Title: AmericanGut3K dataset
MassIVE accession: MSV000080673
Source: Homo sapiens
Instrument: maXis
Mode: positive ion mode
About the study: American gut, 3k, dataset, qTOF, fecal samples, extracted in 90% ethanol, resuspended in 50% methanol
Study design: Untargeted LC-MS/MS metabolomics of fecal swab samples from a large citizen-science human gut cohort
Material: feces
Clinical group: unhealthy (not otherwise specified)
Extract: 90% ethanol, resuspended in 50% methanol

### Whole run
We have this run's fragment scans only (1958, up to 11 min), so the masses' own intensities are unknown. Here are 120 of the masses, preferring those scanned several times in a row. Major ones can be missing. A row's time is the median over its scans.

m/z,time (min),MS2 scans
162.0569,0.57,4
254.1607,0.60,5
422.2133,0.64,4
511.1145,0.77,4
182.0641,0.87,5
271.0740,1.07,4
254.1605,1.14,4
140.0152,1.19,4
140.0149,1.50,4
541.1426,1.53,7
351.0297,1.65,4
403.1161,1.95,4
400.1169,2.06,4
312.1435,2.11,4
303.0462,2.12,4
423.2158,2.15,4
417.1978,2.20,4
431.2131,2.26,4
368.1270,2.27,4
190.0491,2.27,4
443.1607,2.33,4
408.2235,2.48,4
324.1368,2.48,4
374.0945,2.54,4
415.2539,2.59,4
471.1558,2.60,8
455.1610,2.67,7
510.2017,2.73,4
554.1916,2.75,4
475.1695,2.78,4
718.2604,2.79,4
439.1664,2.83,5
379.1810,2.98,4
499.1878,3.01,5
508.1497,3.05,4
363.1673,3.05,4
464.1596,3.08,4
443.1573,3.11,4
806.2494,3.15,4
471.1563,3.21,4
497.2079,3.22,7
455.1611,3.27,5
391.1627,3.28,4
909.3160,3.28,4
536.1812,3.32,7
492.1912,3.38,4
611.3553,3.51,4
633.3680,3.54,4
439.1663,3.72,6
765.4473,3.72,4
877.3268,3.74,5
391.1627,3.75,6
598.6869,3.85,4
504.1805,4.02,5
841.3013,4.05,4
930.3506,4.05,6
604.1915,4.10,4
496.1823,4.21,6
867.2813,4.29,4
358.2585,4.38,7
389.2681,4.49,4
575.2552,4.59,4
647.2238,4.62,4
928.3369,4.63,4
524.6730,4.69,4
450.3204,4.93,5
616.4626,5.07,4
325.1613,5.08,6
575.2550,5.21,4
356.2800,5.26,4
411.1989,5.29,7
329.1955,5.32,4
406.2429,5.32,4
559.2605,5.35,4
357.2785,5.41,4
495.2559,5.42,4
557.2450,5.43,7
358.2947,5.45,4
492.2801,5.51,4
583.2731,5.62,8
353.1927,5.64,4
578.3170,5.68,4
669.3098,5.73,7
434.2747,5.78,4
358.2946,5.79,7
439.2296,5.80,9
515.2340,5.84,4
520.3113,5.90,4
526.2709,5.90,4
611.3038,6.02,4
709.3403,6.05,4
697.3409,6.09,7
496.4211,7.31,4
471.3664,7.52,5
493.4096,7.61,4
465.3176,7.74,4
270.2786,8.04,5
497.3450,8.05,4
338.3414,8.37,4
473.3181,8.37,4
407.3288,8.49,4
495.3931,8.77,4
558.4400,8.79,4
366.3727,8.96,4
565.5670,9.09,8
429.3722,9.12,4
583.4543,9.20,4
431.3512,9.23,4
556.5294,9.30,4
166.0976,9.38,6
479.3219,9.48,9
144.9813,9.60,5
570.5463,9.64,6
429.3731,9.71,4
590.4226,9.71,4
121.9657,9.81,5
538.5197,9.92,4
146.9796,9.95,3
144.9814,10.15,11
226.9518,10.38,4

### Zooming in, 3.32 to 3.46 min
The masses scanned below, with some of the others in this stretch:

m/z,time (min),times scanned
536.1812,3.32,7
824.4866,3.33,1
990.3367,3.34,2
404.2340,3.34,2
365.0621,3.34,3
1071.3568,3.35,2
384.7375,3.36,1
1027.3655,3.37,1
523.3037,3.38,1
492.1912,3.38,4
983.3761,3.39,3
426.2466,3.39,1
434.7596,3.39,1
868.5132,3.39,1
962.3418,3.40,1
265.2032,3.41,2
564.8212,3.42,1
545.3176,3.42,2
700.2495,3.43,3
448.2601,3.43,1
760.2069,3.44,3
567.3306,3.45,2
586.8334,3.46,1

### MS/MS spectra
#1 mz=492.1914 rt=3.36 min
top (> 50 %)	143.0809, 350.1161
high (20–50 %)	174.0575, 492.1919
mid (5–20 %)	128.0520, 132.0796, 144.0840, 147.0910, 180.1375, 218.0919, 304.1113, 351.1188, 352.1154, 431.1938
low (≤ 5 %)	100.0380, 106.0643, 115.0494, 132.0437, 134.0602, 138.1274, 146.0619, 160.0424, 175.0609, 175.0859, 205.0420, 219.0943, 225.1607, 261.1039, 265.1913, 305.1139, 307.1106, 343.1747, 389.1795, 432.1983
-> [M+H]+ of C22H29N5O6S, probably CCN1CCN(C(=O)NC(C(=O)NCC2NC(C(=O)O)C(C)(C)S2)c2ccccc2)C(=O)C1=O. Confidence 0.77.
Possible structures for C22H29N5O6S [M+H]+ (probability): 0.77 CCN1CCN(C(=O)NC(C(=O)NCC2NC(C(=O)O)C(C)(C)S2)c2ccccc2)C(=O)C1=O | 0.23 other
Annotated peaks: 128.0520 C6H10NS+ | 132.0796 C9H10N+ | 143.0809 C6H11N2O2+ (piece *N1CCN(CC)C(=O)C1=O) | 147.0910 C9H11N2+ | 174.0575 C7H12NO2S+ (piece *CC1NC(C(=O)O)C(C)(C)S1) | 180.1375 C11H18NO+ | 218.0919 C11H12N3O2+ | 304.1113 C15H18N3O2S+ | 350.1161 C16H20N3O4S+ (piece *C(=O)NC(C(=O)NCC1NC(C(=O)O)C(C)(C)S1)c1ccccc1) | 352.1154 C20H18NO5+ | 431.1938 C21H27N4O6+ loss of CH3NS | 492.1919 C22H30N5O6S+ precursor

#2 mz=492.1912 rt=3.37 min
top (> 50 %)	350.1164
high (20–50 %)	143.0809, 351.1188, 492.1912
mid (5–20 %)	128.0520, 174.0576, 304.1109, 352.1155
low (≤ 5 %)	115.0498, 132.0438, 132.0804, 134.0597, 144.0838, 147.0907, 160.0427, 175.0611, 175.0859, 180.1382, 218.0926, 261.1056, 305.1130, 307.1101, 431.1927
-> [M+H]+ of C22H29N5O6S, probably CCN1CCN(C(=O)NC(C(=O)NCC2NC(C(=O)O)C(C)(C)S2)c2ccccc2)C(=O)C1=O. Confidence 0.77.
Possible structures for C22H29N5O6S [M+H]+ (probability): 0.77 CCN1CCN(C(=O)NC(C(=O)NCC2NC(C(=O)O)C(C)(C)S2)c2ccccc2)C(=O)C1=O | 0.23 other
Annotated peaks: 128.0520 C6H10NS+ | 143.0809 C6H11N2O2+ (piece *N1CCN(CC)C(=O)C1=O) | 147.0907 C9H11N2+ | 174.0576 C7H12NO2S+ (piece *CC1NC(C(=O)O)C(C)(C)S1) | 218.0926 C11H12N3O2+ | 304.1109 C15H18N3O2S+ | 350.1164 C16H20N3O4S+ (piece *C(=O)NC(C(=O)NCC1NC(C(=O)O)C(C)(C)S1)c1ccccc1) | 352.1155 C20H18NO5+ | 431.1927 C21H27N4O6+ loss of CH3NS | 492.1912 C22H30N5O6S+ precursor

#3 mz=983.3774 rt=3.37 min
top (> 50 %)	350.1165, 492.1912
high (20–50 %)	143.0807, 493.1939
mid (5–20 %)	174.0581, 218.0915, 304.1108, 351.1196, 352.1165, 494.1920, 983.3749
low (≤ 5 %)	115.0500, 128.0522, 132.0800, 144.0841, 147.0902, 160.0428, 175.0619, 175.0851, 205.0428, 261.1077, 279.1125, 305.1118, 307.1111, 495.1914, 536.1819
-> Appears at about the same time as scan 1, and the two masses fit one molecule, C22H29N5O6S, as [M+H]+ there and [2M+H]+ here. So this ion is probably C44H59N10O12S2+.
Annotated peaks: 128.0522 C6H10NS+ | 143.0807 C6H11N2O2+ | 174.0581 C7H12NO2S+ | 983.3749 C44H59N10O12S2+ precursor

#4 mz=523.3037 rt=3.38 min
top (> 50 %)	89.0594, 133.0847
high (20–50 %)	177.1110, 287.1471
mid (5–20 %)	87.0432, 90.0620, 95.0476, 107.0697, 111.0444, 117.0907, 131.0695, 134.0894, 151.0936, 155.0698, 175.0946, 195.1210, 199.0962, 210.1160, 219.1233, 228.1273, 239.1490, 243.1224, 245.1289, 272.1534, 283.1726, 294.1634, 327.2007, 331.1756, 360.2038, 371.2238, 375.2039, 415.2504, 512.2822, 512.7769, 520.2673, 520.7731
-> By mass alone: 111.0444 C6H7O2+, 107.0697 C4H11O3+, 89.0594 C4H9O2+, 87.0432 C4H7O2+. No confident formula. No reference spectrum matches.

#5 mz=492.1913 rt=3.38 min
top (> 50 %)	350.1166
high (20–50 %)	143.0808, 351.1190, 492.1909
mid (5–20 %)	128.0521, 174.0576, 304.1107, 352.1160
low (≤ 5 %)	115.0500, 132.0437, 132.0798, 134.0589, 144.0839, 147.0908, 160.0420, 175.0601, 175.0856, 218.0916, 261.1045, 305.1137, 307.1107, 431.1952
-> [M+H]+ of C22H29N5O6S, probably CCN1CCN(C(=O)NC(C(=O)NCC2NC(C(=O)O)C(C)(C)S2)c2ccccc2)C(=O)C1=O. Confidence 0.77.
Possible structures for C22H29N5O6S [M+H]+ (probability): 0.77 CCN1CCN(C(=O)NC(C(=O)NCC2NC(C(=O)O)C(C)(C)S2)c2ccccc2)C(=O)C1=O | 0.23 other
Annotated peaks: 128.0521 C6H10NS+ | 143.0808 C6H11N2O2+ (piece *N1CCN(CC)C(=O)C1=O) | 174.0576 C7H12NO2S+ (piece *CC1NC(C(=O)O)C(C)(C)S1) | 218.0916 C11H12N3O2+ | 304.1107 C15H18N3O2S+ | 350.1166 C16H20N3O4S+ (piece *C(=O)NC(C(=O)NCC1NC(C(=O)O)C(C)(C)S1)c1ccccc1) | 352.1160 C20H18NO5+ | 492.1909 C22H30N5O6S+ precursor

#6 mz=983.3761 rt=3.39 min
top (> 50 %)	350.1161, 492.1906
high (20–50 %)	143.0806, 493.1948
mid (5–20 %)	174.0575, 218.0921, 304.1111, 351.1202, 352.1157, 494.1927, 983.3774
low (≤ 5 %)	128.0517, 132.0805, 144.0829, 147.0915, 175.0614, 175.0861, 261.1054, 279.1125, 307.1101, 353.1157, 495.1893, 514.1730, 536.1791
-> Appears at about the same time as scan 1, and together they fit one molecule, C22H29N5O6S, as [M+H]+ there and [2M+H]+ here. That would make the ion C44H59N10O12S2+.
Annotated peaks: 143.0806 C6H11N2O2+ | 174.0575 C7H12NO2S+ | 983.3774 C44H59N10O12S2+ precursor

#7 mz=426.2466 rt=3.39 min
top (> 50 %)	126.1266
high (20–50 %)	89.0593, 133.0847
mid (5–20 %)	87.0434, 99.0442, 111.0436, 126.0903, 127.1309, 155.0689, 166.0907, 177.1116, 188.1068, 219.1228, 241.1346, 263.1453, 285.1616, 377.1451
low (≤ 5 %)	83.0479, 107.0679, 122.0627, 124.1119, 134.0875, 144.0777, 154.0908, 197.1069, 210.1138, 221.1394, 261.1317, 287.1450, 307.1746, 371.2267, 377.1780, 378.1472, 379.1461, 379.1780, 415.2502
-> By mass alone: 126.1266 C8H16N+, 99.0442 C5H7O2+, 89.0593 C4H9O2+, 87.0434 C4H7O2+. No confident formula. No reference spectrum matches.

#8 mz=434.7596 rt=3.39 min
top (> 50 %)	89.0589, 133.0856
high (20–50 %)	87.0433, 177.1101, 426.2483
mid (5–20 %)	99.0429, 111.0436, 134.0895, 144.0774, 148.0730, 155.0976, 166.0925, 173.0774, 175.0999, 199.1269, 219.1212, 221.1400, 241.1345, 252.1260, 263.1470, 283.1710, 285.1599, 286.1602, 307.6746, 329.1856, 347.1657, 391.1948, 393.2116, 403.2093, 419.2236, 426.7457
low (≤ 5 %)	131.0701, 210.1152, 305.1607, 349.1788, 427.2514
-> By mass alone: 89.0589 C4H9O2+, 87.0433 C4H7O2+. No confident formula. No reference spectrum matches.

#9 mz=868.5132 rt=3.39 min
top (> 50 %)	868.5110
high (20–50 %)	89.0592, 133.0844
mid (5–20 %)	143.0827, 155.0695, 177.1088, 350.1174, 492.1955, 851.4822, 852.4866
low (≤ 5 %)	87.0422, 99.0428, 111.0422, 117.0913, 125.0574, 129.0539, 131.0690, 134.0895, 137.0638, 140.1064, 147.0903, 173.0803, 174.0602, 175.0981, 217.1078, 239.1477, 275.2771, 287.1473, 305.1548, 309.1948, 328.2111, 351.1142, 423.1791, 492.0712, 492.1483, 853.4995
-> Neutral losses: NH3 to 851.4822. By mass alone: 117.0913 C6H13O2+, 89.0592 C4H9O2+. No confident formula. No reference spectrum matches.

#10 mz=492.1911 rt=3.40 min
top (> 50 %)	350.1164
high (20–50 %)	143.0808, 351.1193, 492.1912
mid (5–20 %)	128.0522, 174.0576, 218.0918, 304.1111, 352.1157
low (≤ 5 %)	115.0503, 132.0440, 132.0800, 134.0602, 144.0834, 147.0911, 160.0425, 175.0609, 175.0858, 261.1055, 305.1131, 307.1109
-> [M+H]+ of C22H29N5O6S, probably CCN1CCN(C(=O)NC(C(=O)NCC2NC(C(=O)O)C(C)(C)S2)c2ccccc2)C(=O)C1=O. Confidence 0.77.
Possible structures for C22H29N5O6S [M+H]+ (probability): 0.77 CCN1CCN(C(=O)NC(C(=O)NCC2NC(C(=O)O)C(C)(C)S2)c2ccccc2)C(=O)C1=O | 0.23 other
Annotated peaks: 128.0522 C6H10NS+ | 132.0800 C9H10N+ | 143.0808 C6H11N2O2+ (piece *N1CCN(CC)C(=O)C1=O) | 147.0911 C9H11N2+ | 174.0576 C7H12NO2S+ (piece *CC1NC(C(=O)O)C(C)(C)S1) | 218.0918 C11H12N3O2+ | 304.1111 C15H18N3O2S+ | 350.1164 C16H20N3O4S+ (piece *C(=O)NC(C(=O)NCC1NC(C(=O)O)C(C)(C)S1)c1ccccc1) | 352.1157 C20H18NO5+ | 492.1912 C22H30N5O6S+ precursor

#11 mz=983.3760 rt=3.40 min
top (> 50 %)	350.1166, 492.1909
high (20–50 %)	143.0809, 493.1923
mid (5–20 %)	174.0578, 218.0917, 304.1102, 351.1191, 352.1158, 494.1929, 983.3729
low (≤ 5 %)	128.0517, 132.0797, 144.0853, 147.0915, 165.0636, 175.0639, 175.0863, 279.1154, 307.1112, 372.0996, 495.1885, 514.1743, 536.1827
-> Comes out with scan 1, and the two masses fit one molecule, C22H29N5O6S, as [M+H]+ there and [2M+H]+ here. That would make the ion C44H59N10O12S2+.
Annotated peaks: 143.0809 C6H11N2O2+ | 174.0578 C7H12NO2S+ | 983.3729 C44H59N10O12S2+ precursor

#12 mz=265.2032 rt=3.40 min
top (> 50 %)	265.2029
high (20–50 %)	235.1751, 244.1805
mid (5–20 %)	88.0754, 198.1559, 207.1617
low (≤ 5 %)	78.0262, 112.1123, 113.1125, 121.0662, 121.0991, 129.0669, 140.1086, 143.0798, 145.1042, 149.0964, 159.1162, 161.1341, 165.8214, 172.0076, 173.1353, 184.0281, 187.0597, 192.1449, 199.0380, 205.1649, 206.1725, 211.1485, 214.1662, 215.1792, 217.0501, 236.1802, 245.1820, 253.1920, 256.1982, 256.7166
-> By mass alone: 112.1123 C7H14N+, 88.0754 C4H10NO+. No confident formula. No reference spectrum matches.

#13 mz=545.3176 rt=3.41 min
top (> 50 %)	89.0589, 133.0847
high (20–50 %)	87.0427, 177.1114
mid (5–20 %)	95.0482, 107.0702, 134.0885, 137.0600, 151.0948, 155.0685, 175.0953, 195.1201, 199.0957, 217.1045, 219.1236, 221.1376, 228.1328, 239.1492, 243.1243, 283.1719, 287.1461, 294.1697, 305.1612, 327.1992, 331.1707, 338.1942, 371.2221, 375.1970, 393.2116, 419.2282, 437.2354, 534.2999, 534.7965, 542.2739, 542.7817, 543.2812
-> Likely formula C24H48O13 ([M+H]+, ion C24H49O13+). This scan alone may not settle the call. Confidence 0.77.
Possible structures for C24H48O13 [M+H]+ (probability): 0.14 CC(=O)OCCOCCOCCOCCOCCOCCOCCOCCOCCOCCOCCO (in silico) | 0.86 other
Annotated peaks: 89.0589 C4H9O2+ | 95.0482 C6H7O+ | 107.0702 C4H11O3+ | 133.0847 C6H13O3+ | 137.0600 C8H9O2+ | 175.0953 C8H15O4+ | 177.1114 C8H17O4+ | 199.0957 C10H15O4+ | 219.1236 C10H19O5+ | 221.1376 C10H21O5+ | 239.1492 C10H23O6+ | 327.1992 C14H31O8+

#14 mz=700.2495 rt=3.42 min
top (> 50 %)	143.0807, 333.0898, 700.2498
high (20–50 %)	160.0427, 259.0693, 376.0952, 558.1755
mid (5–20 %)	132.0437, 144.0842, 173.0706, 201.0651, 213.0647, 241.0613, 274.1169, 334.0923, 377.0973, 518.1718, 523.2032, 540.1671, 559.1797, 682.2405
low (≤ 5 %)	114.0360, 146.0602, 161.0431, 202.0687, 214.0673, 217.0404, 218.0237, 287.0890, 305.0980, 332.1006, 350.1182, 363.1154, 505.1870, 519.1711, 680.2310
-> Ranked ion formulas (unconfirmed): C35H40F2N3O8S+ 0.83; C29H42N5O13S+ 0.11. The first would be C35H39F2N3O8S as [M+H]+. If C35H40F2N3O8S+: assigned ions: 682.2405 C35H38F2N3O7S+, 213.0647 C12H9N2O2+, 201.0651 C11H9N2O2+, 160.0427 C6H10NO2S+, 143.0807 C6H11N2O2+, 132.0437 C8H6NO+. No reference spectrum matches.

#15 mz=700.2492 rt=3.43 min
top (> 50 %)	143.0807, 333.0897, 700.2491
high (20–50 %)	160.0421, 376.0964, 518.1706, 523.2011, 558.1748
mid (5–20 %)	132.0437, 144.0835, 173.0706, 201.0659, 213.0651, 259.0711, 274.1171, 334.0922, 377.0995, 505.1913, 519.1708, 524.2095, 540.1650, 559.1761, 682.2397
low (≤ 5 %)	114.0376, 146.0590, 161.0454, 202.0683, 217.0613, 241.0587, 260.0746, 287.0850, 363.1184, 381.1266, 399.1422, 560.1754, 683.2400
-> Neutral losses: H2O to 682.2397. Ranked ion formulas (unconfirmed): C35H40F2N3O8S+ 0.83; C29H42N5O13S+ 0.11. The first would be C35H39F2N3O8S as [M+H]+. If C35H40F2N3O8S+: peaks explained: 682.2397 C35H38F2N3O7S+, 213.0651 C12H9N2O2+, 143.0807 C6H11N2O2+, 132.0437 C8H6NO+. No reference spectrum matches.

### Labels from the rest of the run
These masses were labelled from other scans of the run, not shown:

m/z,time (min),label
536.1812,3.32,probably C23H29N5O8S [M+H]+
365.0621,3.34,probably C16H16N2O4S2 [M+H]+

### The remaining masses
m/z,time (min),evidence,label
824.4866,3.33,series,"probably an ethoxylated polymer, one of a series with steps of C2H4O"
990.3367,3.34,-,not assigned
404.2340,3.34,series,"probably an ethoxylated polymer, one of a series with steps of C2H4O"
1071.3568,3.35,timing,probably [2M+H]+ of the molecule that gives 536.1812 (C23H29N5O8S)
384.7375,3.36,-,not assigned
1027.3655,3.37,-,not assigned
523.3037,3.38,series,"probably an ethoxylated polymer, one of a series with steps of C2H4O"
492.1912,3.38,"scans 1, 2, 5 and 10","likely CCN1CCN(C(=O)NC(C(=O)NCC2NC(C(=O)O)C(C)(C)S2)c2ccccc2)C(=O)C1=O, C22H29N5O6S [M+H]+"
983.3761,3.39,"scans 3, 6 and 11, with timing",probably [2M+H]+ of the molecule that gives 492.1912 (C22H29N5O6S)
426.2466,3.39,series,"probably an ethoxylated polymer, one of a series with steps of C2H4O"
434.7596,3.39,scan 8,not assigned
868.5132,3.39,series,"probably an ethoxylated polymer, one of a series with steps of C2H4O"
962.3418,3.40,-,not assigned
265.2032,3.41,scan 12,not assigned
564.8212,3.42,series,"probably an ethoxylated polymer, one of a series with steps of C2H4O"
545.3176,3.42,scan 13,"probably C24H48O13 [M+H]+, in a PEG-type series, so probably a contaminant"
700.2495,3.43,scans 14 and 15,not assigned
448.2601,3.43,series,"probably an ethoxylated polymer, one of a series with steps of C2H4O"
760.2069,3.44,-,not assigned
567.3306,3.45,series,"probably an ethoxylated polymer, one of a series with steps of C2H4O"
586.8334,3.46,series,"probably an ethoxylated polymer, one of a series with steps of C2H4O"

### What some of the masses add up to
- At 3.32 min, 2 masses probably come from one molecule, C23H29N5O8S: 536.1812 [M+H]+ and 1071.3568 [2M+H]+.
- At 3.38 min, 2 masses probably come from one molecule, likely CCN1CCN(C(=O)NC(C(=O)NCC2NC(C(=O)O)C(C)(C)S2)c2ccccc2)C(=O)C1=O (C22H29N5O6S): 492.1912 [M+H]+ and 983.3761 [2M+H]+.